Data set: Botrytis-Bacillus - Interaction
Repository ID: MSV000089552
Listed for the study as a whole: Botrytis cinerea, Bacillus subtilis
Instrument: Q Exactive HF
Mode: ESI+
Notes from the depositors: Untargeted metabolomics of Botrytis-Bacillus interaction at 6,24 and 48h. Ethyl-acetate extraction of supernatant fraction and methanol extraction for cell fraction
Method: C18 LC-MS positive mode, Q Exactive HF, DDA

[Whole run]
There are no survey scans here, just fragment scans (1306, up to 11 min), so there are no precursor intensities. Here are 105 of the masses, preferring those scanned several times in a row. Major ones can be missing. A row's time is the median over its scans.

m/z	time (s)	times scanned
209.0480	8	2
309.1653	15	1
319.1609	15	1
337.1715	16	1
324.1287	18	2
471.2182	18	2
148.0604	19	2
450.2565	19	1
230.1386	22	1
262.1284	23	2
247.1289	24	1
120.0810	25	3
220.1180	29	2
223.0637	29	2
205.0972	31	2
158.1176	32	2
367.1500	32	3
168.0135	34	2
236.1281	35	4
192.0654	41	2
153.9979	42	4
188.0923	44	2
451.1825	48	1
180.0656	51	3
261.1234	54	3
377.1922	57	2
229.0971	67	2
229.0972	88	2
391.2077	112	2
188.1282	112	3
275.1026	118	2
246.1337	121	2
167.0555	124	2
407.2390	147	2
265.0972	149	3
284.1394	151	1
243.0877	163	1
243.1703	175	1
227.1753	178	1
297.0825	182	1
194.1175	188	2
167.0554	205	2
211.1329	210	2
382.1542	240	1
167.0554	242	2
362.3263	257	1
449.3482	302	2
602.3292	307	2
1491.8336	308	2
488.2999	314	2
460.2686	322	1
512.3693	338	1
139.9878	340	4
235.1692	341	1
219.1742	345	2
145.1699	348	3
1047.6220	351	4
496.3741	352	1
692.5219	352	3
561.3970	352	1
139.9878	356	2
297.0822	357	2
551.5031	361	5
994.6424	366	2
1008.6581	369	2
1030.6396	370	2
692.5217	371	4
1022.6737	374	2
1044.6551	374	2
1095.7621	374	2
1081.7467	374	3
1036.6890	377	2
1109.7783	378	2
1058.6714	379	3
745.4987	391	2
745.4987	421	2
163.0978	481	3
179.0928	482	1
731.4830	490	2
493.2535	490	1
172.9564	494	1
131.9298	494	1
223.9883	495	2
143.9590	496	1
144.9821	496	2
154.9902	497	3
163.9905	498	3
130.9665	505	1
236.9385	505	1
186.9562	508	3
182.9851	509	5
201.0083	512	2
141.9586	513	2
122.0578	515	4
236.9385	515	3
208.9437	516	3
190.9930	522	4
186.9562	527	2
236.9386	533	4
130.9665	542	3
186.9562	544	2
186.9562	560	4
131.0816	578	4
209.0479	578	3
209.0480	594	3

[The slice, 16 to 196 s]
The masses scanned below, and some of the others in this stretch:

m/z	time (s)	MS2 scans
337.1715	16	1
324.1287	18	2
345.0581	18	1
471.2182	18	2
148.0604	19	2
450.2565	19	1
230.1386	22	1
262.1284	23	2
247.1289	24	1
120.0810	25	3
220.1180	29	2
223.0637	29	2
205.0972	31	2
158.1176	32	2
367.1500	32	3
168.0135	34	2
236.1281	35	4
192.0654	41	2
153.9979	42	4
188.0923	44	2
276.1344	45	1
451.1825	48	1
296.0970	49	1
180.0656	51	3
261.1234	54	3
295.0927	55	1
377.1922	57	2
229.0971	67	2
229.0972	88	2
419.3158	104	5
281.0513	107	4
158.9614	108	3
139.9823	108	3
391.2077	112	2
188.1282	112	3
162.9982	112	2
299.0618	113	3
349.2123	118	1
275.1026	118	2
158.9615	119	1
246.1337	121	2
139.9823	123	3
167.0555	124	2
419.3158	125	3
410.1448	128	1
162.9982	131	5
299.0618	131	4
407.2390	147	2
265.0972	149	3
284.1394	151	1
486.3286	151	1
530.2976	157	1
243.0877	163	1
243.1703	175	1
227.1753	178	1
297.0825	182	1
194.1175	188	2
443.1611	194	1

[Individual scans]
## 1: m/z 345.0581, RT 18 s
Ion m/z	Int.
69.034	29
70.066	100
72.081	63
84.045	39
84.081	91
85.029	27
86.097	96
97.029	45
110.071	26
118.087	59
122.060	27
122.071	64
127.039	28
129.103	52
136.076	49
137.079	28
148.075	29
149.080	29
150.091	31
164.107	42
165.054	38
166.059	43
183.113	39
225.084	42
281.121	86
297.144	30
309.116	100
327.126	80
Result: Low-mass fragments fit 136.076 C8H10NO+, 129.103 C6H13N2O+, 127.039 C6H7O3+, 122.071 C6H8N3+, 122.060 C7H8NO+, 118.087 C5H12NO2+, 110.071 C5H8N3+, 97.029 C5H5O2+, 86.097 C5H12N+, 85.029 C4H5O2+, 84.081 C5H10N+, 84.045 C4H6NO+, 72.081 C4H10N+, 70.066 C4H8N+.

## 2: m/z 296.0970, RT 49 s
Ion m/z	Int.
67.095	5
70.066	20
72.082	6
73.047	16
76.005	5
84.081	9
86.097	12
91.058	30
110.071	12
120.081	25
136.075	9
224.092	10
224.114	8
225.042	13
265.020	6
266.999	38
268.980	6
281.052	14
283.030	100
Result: Low-mass fragments fit 120.081 C8H10N+, 110.071 C5H8N3+, 86.097 C5H12N+, 84.081 C5H10N+, 70.066 C4H8N+.

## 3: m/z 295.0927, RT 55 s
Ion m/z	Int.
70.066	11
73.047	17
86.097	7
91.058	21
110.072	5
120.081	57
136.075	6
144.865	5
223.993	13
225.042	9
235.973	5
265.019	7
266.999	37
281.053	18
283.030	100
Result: Low-mass fragments fit 120.081 C8H10N+, 110.072 C5H8N3+, 70.066 C4H8N+.

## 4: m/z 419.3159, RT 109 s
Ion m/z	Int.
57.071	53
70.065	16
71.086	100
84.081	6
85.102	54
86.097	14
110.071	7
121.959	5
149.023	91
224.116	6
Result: Low-mass fragments fit 110.071 C5H8N3+, 86.097 C5H12N+, 85.102 C6H13+, 84.081 C5H10N+, 71.086 C5H11+, 70.065 C4H8N+.

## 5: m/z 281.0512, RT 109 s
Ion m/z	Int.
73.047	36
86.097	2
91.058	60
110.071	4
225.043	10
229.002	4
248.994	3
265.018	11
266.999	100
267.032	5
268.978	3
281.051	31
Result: Reads as siloxane background ion.

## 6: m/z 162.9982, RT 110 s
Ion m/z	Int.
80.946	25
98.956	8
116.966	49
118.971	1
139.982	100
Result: Reads as inorganic or metal-containing ion.

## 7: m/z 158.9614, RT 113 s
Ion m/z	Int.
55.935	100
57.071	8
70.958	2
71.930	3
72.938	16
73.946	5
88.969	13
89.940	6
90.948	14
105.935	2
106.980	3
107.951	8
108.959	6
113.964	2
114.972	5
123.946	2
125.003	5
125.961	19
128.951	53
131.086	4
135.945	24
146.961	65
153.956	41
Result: Reads as salt cluster ion.

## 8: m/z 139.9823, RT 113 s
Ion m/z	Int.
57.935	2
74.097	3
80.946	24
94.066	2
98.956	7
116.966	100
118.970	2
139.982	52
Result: Reads as inorganic or metal-containing ion.

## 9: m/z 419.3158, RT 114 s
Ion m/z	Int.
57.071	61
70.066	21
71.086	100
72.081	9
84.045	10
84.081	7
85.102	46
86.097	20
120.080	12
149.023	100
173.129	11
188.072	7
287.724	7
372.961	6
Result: Low-mass fragments fit 173.129 C8H17N2O2+, 120.080 C8H10N+, 86.097 C5H12N+, 85.102 C6H13+, 84.081 C5H10N+, 84.045 C4H6NO+, 72.081 C4H10N+, 71.086 C5H11+, 70.066 C4H8N+.

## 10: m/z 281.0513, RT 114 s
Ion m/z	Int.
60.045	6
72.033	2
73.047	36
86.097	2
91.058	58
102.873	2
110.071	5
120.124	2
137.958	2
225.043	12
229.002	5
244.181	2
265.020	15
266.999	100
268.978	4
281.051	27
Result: Reads as siloxane background ion.

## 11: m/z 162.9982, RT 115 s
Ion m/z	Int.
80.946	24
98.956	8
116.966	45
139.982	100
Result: Reads as inorganic or metal-containing ion.

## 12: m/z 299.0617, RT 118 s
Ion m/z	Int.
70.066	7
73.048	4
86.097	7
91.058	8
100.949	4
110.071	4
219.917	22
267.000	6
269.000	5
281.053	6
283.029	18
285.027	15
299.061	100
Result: Precursor loses H2O to 281.053. Low-mass fragments fit 110.071 C5H8N3+, 86.097 C5H12N+.

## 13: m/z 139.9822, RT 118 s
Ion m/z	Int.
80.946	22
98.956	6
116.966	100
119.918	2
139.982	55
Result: Reads as inorganic or metal-containing ion.

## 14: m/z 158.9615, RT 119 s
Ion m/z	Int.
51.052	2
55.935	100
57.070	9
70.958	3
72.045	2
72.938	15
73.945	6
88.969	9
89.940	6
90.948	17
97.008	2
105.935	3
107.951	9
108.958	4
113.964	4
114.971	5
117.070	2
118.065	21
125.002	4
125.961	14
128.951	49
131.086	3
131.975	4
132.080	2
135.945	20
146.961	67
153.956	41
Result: Reads as salt cluster ion.

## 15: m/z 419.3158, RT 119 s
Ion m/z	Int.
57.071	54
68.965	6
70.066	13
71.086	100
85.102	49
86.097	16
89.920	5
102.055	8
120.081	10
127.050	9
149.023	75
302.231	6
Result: Low-mass fragments fit 127.050 C5H7N2O2+, 120.081 C8H10N+, 102.055 C4H8NO2+, 86.097 C5H12N+, 85.102 C6H13+, 71.086 C5H11+, 57.071 C4H9+.

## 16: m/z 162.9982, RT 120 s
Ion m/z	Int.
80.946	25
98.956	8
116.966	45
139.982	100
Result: Reads as inorganic or metal-containing ion.

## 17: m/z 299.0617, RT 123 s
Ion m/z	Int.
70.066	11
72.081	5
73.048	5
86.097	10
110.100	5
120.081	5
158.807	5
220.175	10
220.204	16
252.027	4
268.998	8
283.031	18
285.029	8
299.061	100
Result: Low-mass fragments fit 86.097 C5H12N+, 72.081 C4H10N+.

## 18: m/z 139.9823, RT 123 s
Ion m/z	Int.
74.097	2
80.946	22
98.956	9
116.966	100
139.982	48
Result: Reads as inorganic or metal-containing ion.

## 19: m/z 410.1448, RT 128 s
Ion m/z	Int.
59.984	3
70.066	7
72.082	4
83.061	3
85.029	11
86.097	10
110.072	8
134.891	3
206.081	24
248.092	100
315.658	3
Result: Likely formula C19H23NO9 ([M+H]+, ion C19H24NO9+).
Assigned peaks: 70.066 C4H8N+; 85.029 C4H5O2+; 86.097 C5H12N+; 206.081 C11H12NO3+; 248.092 C13H14NO4+ (loss of C6H10O5)

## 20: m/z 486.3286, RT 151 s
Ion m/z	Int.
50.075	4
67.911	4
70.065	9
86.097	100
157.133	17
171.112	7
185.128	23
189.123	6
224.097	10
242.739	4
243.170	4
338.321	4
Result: Likely formula C23H43N5O6 ([M+H]+, ion C23H44N5O6+).
Assigned peaks: 70.065 C4H8N+; 86.097 C5H12N+; 157.133 C8H17N2O+; 185.128 C9H17N2O2+

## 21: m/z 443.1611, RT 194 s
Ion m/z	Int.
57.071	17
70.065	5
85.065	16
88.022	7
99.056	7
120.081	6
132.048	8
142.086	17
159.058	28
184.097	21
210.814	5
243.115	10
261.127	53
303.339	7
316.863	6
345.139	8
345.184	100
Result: Likely formula C16H31N2O8PS ([M+H]+, ion C16H32N2O8PS+). Class: Carboxylic acids and derivatives.
Assigned peaks: 57.071 C4H9+; 70.065 C4H8N+; 85.065 C5H9O+; 88.022 C3H6NS+; 99.056 C4H7N2O+; 120.081 C8H10N+; 132.048 C5H10NOS+; 142.086 C7H12NO2+; 159.058 C6H11N2OS+; 184.097 C9H14NO3+; 243.115 C12H20O3P+; 261.127 C11H21N2O3S+ (loss of C5H11O5P); 345.184 C16H29N2O4S+ (loss of H3PO4)

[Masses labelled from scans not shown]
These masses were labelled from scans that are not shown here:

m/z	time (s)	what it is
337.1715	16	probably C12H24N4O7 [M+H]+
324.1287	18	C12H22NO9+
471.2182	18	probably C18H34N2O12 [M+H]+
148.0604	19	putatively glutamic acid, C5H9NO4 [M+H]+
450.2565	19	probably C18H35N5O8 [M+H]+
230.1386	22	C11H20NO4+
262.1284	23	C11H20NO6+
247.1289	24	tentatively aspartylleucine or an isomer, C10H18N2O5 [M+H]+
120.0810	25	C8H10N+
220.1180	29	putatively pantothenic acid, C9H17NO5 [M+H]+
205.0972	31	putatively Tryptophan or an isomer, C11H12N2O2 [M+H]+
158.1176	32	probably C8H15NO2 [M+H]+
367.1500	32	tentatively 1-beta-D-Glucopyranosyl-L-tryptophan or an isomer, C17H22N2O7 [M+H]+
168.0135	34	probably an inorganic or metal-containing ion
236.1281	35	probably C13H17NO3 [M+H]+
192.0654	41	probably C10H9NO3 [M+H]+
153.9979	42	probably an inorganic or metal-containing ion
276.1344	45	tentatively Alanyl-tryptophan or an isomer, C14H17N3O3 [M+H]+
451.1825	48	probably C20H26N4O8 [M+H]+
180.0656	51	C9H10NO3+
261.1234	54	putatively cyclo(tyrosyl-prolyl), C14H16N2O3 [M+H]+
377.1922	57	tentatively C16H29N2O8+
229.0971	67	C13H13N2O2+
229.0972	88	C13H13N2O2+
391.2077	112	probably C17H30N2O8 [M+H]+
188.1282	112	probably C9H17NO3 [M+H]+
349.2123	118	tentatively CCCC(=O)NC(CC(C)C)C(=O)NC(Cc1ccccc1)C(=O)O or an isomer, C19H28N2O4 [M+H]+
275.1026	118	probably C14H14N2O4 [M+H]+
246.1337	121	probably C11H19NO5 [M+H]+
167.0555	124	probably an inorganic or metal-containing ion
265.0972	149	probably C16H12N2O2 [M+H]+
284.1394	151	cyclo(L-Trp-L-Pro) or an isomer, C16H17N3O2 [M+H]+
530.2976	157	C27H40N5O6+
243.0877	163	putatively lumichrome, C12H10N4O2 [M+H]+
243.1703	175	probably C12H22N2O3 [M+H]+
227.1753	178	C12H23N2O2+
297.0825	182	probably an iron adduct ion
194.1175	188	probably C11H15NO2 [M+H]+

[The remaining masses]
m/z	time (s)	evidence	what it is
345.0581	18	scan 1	unlabelled
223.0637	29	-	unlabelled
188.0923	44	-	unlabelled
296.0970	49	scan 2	unlabelled
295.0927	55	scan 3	unlabelled
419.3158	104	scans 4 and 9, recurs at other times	unlabelled (perhaps background, or a peak's tail)
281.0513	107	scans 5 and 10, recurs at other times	probably a siloxane background ion (perhaps background, or a peak's tail)
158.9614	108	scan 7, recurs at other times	probably a salt cluster ion (perhaps background, or a peak's tail)
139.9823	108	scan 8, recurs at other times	probably an inorganic or metal-containing ion (perhaps background, or a peak's tail)
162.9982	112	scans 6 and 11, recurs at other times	probably an inorganic or metal-containing ion (perhaps background, or a peak's tail)
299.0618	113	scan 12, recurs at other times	unlabelled (perhaps background, or a peak's tail)
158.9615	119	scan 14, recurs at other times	probably a salt cluster ion (perhaps background, or a peak's tail)
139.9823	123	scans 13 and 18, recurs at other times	probably an inorganic or metal-containing ion (perhaps background, or a peak's tail)
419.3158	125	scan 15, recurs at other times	unlabelled (perhaps background, or a peak's tail)
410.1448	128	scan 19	probably C19H23NO9 [M+H]+
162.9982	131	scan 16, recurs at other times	probably an inorganic or metal-containing ion (perhaps background, or a peak's tail)
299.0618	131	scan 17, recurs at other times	unlabelled (perhaps background, or a peak's tail)
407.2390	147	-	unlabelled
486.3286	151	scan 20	probably C23H43N5O6 [M+H]+
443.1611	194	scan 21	probably C16H31N2O8PS [M+H]+